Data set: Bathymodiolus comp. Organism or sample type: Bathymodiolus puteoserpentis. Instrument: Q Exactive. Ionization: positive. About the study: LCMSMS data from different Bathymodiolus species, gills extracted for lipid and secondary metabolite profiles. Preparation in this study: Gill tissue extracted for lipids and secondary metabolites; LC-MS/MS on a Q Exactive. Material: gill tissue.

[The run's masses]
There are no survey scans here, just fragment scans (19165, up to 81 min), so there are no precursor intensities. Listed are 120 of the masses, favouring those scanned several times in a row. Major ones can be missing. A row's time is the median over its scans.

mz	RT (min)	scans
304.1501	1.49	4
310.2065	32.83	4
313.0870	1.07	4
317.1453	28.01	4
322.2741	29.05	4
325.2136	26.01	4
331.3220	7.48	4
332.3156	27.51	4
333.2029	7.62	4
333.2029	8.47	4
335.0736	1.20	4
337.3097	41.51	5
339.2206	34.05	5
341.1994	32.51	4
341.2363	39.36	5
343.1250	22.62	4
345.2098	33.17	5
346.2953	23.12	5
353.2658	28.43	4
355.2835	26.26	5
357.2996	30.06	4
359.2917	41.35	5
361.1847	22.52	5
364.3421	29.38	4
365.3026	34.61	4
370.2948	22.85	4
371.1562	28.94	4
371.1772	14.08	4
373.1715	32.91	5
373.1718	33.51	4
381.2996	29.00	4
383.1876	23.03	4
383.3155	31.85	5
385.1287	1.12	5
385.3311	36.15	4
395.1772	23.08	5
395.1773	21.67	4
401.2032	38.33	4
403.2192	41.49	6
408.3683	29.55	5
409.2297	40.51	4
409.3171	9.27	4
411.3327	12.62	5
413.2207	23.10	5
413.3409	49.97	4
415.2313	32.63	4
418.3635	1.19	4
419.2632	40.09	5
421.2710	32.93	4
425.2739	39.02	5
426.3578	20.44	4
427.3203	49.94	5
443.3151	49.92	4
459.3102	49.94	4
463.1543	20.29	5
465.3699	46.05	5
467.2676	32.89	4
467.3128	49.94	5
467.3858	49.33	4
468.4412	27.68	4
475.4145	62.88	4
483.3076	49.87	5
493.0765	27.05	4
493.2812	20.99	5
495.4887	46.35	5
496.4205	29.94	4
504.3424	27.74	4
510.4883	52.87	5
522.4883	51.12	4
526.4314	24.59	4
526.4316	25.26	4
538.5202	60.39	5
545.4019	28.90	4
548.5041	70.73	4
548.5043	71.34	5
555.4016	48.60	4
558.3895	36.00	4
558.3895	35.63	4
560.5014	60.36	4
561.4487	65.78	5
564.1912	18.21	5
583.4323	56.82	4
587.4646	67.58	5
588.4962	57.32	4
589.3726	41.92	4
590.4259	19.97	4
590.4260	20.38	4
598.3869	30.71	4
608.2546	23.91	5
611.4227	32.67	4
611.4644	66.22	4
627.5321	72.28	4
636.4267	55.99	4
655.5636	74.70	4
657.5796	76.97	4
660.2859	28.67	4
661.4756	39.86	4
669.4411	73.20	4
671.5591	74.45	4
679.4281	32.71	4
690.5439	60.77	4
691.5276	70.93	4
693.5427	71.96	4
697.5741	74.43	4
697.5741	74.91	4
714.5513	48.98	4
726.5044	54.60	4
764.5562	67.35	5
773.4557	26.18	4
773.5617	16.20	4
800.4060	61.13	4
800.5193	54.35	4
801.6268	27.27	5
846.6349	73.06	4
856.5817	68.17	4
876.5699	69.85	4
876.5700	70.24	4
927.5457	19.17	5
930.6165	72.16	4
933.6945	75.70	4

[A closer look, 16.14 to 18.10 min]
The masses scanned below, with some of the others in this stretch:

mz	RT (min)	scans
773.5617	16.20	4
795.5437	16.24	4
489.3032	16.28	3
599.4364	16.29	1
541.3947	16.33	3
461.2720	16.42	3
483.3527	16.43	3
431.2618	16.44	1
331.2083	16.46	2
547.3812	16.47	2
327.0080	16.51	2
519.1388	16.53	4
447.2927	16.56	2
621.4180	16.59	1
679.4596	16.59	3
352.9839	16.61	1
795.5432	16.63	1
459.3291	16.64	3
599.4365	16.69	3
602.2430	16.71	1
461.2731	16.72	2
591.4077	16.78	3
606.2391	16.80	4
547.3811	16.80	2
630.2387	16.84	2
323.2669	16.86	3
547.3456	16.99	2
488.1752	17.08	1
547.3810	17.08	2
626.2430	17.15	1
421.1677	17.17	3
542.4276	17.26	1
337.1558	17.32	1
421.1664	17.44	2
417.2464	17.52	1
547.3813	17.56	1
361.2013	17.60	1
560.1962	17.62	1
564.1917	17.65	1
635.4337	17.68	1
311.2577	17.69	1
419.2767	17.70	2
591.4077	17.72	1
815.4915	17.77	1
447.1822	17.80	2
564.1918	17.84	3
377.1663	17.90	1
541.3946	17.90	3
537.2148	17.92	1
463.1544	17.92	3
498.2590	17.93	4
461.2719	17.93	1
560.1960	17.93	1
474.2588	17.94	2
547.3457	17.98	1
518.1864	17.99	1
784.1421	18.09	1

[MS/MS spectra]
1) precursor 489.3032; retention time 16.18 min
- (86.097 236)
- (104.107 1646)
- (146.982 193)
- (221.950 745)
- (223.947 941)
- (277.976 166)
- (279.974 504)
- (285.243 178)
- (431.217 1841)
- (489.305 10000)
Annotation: Small ions: 104.107 C5H14NO+, 86.097 C5H12N+.

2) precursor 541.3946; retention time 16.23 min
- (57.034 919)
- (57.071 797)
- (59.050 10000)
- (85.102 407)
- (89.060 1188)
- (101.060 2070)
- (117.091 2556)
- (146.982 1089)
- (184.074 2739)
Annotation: Likely PPG (9), CC(O)COC(C)COC(C)COC(C)COC(C)COC(C)COC(C)COC(C)COC(C)CO or a close isomer (C27H56O10, [M+H]+). (p = 0.78).
Fragment ions: 57.034 C3H5O+ | 57.071 C4H9+ | 59.050 C3H7O+ | 85.102 C6H13+ | 89.060 C4H9O2+ | 101.060 C5H9O2+ | 117.091 C6H13O2+
Structure candidates for C27H56O10 [M+H]+, most likely first: PPG (9), CC(O)COC(C)COC(C)COC(C)COC(C)COC(C)COC(C)COC(C)COC(C)CO (0.44) | not listed (0.56)

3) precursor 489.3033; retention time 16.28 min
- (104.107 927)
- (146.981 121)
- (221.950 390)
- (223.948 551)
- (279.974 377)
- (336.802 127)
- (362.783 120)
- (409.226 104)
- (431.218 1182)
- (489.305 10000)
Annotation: The ion is C23H46NaO9+. Another ion of the same compound would help confirm this.

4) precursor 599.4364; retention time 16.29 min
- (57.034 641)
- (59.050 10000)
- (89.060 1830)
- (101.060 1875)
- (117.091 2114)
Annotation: Tentatively CC(O)COC(C)COC(C)COC(C)COC(C)COCC(C)OCC(C)OCC(C)OCC(C)OCC(C)O or a related isomer (C30H62O11, [M+H]+). (p = 0.52).
Fragment ions: 57.034 C3H5O+ | 59.050 C3H7O+ | 89.060 C4H9O2+ | 101.060 C5H9O2+ | 117.091 C6H13O2+

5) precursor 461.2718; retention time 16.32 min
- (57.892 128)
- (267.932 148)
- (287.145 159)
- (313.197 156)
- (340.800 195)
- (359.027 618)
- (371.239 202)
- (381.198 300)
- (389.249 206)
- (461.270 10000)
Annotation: Reads as siloxane background ion. This scan alone may not settle the call. (p = 0.93)

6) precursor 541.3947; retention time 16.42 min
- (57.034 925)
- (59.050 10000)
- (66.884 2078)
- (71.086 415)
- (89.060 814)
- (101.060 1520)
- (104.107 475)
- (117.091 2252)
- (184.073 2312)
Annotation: Likely PPG (9), CC(O)COC(C)COC(C)COC(C)COC(C)COC(C)COC(C)COC(C)COC(C)CO or a close isomer (C27H56O10, [M+H]+). (p = 0.77).
Fragment ions: 57.034 C3H5O+ | 59.050 C3H7O+ | 71.086 C5H11+ | 89.060 C4H9O2+ | 101.060 C5H9O2+ | 117.091 C6H13O2+
Structure candidates for C27H56O10 [M+H]+, most likely first: PPG (9), CC(O)COC(C)COC(C)COC(C)COC(C)COC(C)COC(C)COC(C)COC(C)CO (0.44) | not listed (0.56)

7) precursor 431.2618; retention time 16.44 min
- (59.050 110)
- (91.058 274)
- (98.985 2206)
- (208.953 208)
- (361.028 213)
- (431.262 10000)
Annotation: Likely formula C20H40O8 ([M+Na]+, ion C20H40NaO8+). Another ion of the same compound would help confirm this. (p = 0.88).
Fragment ions: 59.050 C3H7O+ | 431.262 precursor

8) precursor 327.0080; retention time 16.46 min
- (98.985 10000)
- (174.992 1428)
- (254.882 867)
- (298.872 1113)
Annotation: Tentative composition C9H19Cl3O4P+.

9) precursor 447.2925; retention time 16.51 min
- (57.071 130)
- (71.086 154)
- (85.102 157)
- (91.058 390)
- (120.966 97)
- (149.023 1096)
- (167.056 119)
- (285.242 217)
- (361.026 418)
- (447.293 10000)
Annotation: The ion is C21H44NaO8+. Another ion of the same compound would help confirm this.

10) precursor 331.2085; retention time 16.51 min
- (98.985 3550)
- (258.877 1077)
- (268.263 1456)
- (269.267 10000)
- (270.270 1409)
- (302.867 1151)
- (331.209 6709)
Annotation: Tentative composition C15H32NaO6+. Another ion of the same compound would help confirm this. Some main peaks are unassigned, so the spectrum may be mixed.

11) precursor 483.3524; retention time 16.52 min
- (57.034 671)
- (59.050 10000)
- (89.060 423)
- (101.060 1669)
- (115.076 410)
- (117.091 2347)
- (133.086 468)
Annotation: [M+H]+ of C24H50O9; best candidate, uncertain: PPG (8), CC(O)COC(C)COC(C)COC(C)COC(C)COC(C)COC(C)COC(C)CO. (p = 0.58).
Fragment ions: 57.034 C3H5O+ | 59.050 C3H7O+ | 89.060 C4H9O2+ | 101.060 C5H9O2+ | 115.076 C6H11O2+ | 117.091 C6H13O2+ | 133.086 C6H13O3+
Structure candidates for C24H50O9 [M+H]+, most likely first: PPG (8), CC(O)COC(C)COC(C)COC(C)COC(C)COC(C)COC(C)COC(C)CO (0.58) | not listed (0.42)

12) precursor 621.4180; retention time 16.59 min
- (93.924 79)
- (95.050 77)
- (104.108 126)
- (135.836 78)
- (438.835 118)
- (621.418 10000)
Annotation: The ion is C30H62NaO11+. Another ion of the same compound would help confirm this.

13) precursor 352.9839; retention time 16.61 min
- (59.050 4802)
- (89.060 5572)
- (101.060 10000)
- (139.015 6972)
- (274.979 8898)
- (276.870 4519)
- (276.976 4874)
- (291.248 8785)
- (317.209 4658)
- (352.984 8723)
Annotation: Small ions: 101.060 C5H9O2+, 89.060 C4H9O2+.

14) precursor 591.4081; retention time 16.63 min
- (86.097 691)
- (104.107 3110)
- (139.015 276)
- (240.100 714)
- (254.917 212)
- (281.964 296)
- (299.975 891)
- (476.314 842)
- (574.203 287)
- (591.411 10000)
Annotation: Small ions: 104.107 C5H14NO+, 86.097 C5H12N+.

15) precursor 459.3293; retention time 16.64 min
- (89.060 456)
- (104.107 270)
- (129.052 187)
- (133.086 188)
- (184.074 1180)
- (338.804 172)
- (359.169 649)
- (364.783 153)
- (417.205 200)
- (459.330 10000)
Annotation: Small ions: 133.086 C6H13O3+, 104.107 C5H14NO+, 89.060 C4H9O2+.

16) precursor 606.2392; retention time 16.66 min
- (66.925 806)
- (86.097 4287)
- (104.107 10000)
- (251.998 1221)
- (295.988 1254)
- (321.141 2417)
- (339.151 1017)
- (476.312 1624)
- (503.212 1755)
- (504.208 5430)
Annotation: Small ions: 104.107 C5H14NO+, 86.097 C5H12N+.

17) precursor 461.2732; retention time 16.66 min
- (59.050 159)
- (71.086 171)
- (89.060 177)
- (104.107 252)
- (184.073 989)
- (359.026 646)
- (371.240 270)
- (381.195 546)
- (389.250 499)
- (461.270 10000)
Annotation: Small ions: 104.107 C5H14NO+, 89.060 C4H9O2+, 71.086 C5H11+, 59.050 C3H7O+.

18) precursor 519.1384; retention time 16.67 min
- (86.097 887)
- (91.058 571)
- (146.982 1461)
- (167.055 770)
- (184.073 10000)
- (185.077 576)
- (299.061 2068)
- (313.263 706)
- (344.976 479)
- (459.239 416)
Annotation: Reads as metal adduct ion. (p = 0.97)

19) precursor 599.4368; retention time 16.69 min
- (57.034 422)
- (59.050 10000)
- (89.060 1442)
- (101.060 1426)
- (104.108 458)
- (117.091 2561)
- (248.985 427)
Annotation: Tentatively CC(O)COC(C)COC(C)COC(C)COC(C)COCC(C)OCC(C)OCC(C)OCC(C)OCC(C)O or a related isomer (C30H62O11, [M+H]+). (p = 0.52).
Fragment ions: 57.034 C3H5O+ | 59.050 C3H7O+ | 89.060 C4H9O2+ | 101.060 C5H9O2+ | 117.091 C6H13O2+

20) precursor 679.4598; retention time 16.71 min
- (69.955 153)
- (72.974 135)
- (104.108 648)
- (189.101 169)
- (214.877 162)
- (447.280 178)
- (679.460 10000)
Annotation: The ion is C33H68NaO12+. Another ion of the same compound would help confirm this.

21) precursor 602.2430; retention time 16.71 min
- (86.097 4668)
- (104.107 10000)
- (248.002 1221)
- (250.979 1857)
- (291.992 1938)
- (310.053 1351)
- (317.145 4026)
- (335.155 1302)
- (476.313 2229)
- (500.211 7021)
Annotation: Small ions: 104.107 C5H14NO+, 86.097 C5H12N+.

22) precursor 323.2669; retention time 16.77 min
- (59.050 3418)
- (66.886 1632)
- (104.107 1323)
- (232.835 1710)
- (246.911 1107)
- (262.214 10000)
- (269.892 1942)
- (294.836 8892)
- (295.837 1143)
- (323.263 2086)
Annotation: Small ions: 104.107 C5H14NO+.

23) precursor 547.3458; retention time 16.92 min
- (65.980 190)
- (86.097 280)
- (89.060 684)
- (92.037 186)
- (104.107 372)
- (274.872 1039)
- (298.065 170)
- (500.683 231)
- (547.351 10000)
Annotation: Small ions: 104.107 C5H14NO+, 89.060 C4H9O2+, 86.097 C5H12N+.

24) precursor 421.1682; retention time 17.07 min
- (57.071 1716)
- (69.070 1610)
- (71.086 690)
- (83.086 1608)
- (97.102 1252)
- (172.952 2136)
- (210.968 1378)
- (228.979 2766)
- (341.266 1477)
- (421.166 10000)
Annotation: Small ions: 97.102 C7H13+, 83.086 C6H11+, 71.086 C5H11+, 69.070 C5H9+, 57.071 C4H9+.

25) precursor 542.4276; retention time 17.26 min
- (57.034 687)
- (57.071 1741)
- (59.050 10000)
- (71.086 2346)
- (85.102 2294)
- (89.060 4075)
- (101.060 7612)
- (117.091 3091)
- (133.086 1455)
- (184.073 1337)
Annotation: Tentative composition C27H60NO9+. The call may need more than this one scan. (p = 0.68).
Fragment ions: 57.034 C3H5O+ | 57.071 C4H9+ | 59.050 C3H7O+ | 71.086 C5H11+ | 85.102 C6H13+ | 89.060 C4H9O2+ | 101.060 C5H9O2+ | 117.091 C6H13O2+ | 133.086 C6H13O3+
Structure candidates for C27H56O9 [M+NH4]+, most likely first: CCCCCCCCCCCOCCOCCOCCOCCOCCOCCOCCOCCO (0.26) | not listed (0.74)

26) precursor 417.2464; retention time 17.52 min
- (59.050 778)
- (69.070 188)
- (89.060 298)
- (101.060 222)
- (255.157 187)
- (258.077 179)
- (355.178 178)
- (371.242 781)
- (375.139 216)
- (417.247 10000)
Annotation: Losses from the precursor: CH2O2 to 371.242. Small ions: 101.060 C5H9O2+, 89.060 C4H9O2+, 69.070 C5H9+.

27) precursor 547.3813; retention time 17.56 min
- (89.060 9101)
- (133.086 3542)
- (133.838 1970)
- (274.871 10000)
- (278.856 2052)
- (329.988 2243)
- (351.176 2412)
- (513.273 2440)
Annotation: Small ions: 133.086 C6H13O3+, 89.060 C4H9O2+.

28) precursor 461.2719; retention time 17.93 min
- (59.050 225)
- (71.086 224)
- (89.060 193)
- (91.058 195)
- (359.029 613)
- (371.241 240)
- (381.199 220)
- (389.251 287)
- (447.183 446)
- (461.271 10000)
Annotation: Tentative composition C21H42NaO9+. The call may need more than this one scan.

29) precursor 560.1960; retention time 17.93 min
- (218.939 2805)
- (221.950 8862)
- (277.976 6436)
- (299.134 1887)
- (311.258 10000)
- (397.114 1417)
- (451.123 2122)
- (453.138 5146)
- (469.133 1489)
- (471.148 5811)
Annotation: Losses from the precursor: C3H9NO2 to 469.133.

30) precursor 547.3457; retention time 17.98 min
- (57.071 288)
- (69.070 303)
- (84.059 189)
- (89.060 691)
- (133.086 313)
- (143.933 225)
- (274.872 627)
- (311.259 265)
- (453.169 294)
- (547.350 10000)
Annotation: Likely formula C26H52O10 ([M+Na]+, ion C26H52NaO10+). Another ion of the same compound would help confirm this. (p = 0.81).
Fragment ions: 57.071 C4H9+ | 69.070 C5H9+ | 89.060 C4H9O2+ | 133.086 C6H13O3+ | 311.259 C19H35O3+ | 547.350 precursor

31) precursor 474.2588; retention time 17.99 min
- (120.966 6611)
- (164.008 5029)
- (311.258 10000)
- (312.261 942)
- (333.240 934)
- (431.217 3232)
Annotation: The ion is C21H42NNaO7P+.

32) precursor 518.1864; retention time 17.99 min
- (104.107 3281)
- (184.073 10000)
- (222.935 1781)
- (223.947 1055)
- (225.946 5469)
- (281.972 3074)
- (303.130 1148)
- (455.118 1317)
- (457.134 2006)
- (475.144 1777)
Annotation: Small ions: 104.107 C5H14NO+.

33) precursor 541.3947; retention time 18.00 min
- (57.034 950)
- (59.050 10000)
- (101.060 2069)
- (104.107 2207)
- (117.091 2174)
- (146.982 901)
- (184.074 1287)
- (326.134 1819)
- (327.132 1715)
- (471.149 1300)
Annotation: [M+H]+ of C27H56O10; best candidate, uncertain: PPG (9), CC(O)COC(C)COC(C)COC(C)COC(C)COC(C)COC(C)COC(C)COC(C)CO. (p = 0.69).
Fragment ions: 57.034 C3H5O+ | 59.050 C3H7O+ | 101.060 C5H9O2+ | 117.091 C6H13O2+
Structure candidates for C27H56O10 [M+H]+, most likely first: PPG (9), CC(O)COC(C)COC(C)COC(C)COC(C)COC(C)COC(C)COC(C)COC(C)CO (0.69) | not listed (0.31)

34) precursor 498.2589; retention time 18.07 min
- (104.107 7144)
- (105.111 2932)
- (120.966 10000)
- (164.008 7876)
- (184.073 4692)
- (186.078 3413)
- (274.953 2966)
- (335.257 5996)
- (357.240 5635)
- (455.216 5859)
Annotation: The ion is C23H42NNaO7P+. (p = 0.97).
Fragment ions: 104.107 C5H14NO+ | 164.008 C2H8NNaO4P+ | 335.257 C19H36NaO3+

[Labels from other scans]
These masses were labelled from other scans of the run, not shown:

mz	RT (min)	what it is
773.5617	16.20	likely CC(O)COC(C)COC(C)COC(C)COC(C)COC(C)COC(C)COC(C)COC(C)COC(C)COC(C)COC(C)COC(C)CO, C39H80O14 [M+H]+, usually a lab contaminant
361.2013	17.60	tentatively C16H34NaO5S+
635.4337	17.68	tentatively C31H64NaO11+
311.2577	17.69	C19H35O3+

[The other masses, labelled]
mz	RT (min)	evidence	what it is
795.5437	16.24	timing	probably [M+Na]+ of the molecule that gives 773.5617 (C39H80O14), usually a lab contaminant
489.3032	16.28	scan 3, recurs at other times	probably C23H46NaO9+ (perhaps background, or a peak's tail)
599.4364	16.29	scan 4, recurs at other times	tentatively CC(O)COC(C)COC(C)COC(C)COC(C)COCC(C)OCC(C)OCC(C)OCC(C)OCC(C)O or an isomer, C30H62O11 [M+H]+, usually a lab contaminant (perhaps background, or a peak's tail)
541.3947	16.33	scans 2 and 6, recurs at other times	likely PPG (9) or an isomer, C27H56O10 [M+H]+, usually a lab contaminant (perhaps background, or a peak's tail)
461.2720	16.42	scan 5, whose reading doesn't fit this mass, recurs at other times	no label (perhaps background, or a peak's tail)
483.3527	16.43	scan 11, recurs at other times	tentatively PPG (8), C24H50O9 [M+H]+, usually a lab contaminant (perhaps background, or a peak's tail)
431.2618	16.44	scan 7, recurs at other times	probably C20H40O8 [M+Na]+ (perhaps background, or a peak's tail)
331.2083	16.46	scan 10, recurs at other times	tentatively C15H32NaO6+ (the spectrum may be mixed) (perhaps background, or a peak's tail)
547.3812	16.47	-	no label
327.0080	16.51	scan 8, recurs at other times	tentatively C9H19Cl3O4P+ (perhaps background, or a peak's tail)
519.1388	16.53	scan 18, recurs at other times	probably a metal adduct ion (perhaps background, or a peak's tail)
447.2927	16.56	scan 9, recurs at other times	probably C21H44NaO8+ (perhaps background, or a peak's tail)
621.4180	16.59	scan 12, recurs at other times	probably C30H62NaO11+ (perhaps background, or a peak's tail)
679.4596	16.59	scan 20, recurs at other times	probably C33H68NaO12+ (perhaps background, or a peak's tail)
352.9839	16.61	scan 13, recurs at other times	no label (perhaps background, or a peak's tail)
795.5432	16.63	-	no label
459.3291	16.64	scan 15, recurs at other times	no label (perhaps background, or a peak's tail)
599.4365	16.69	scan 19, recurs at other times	tentatively CC(O)COC(C)COC(C)COC(C)COC(C)COCC(C)OCC(C)OCC(C)OCC(C)OCC(C)O or an isomer, C30H62O11 [M+H]+, usually a lab contaminant (perhaps background, or a peak's tail)
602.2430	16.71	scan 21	no label
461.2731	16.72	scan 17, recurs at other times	no label (perhaps background, or a peak's tail)
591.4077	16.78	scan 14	no label
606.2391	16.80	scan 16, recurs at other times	no label (perhaps background, or a peak's tail)
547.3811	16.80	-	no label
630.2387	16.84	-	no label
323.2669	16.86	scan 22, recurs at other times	no label (perhaps background, or a peak's tail)
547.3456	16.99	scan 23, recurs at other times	no label (perhaps background, or a peak's tail)
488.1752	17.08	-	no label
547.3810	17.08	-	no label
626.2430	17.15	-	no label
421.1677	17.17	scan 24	no label
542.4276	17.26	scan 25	tentatively C27H60NO9+
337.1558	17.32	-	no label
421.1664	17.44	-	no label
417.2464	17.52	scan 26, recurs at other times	no label (perhaps background, or a peak's tail)
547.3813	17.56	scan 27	no label
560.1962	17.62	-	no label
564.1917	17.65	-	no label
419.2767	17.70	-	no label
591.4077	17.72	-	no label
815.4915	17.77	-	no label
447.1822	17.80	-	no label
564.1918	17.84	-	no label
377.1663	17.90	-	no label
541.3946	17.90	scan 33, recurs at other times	tentatively PPG (9), C27H56O10 [M+H]+, usually a lab contaminant (perhaps background, or a peak's tail)
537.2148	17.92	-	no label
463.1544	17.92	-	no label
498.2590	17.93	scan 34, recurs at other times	C23H42NNaO7P+ (perhaps background, or a peak's tail)
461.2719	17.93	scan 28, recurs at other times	tentatively C21H42NaO9+ (perhaps background, or a peak's tail)
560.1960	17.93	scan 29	no label
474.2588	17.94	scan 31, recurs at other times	probably C21H42NNaO7P+ (perhaps background, or a peak's tail)
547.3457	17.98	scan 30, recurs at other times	probably C26H52O10 [M+Na]+ (perhaps background, or a peak's tail)
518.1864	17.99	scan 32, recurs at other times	no label (perhaps background, or a peak's tail)
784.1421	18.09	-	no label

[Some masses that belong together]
- At 16.20 min, 2 masses probably come from one molecule, likely CC(O)COC(C)COC(C)COC(C)COC(C)COC(C)COC(C)COC(C)COC(C)COC(C)COC(C)COC(C)COC(C)CO (C39H80O14), usually a lab contaminant: 773.5617 [M+H]+ and 795.5437 [M+Na]+.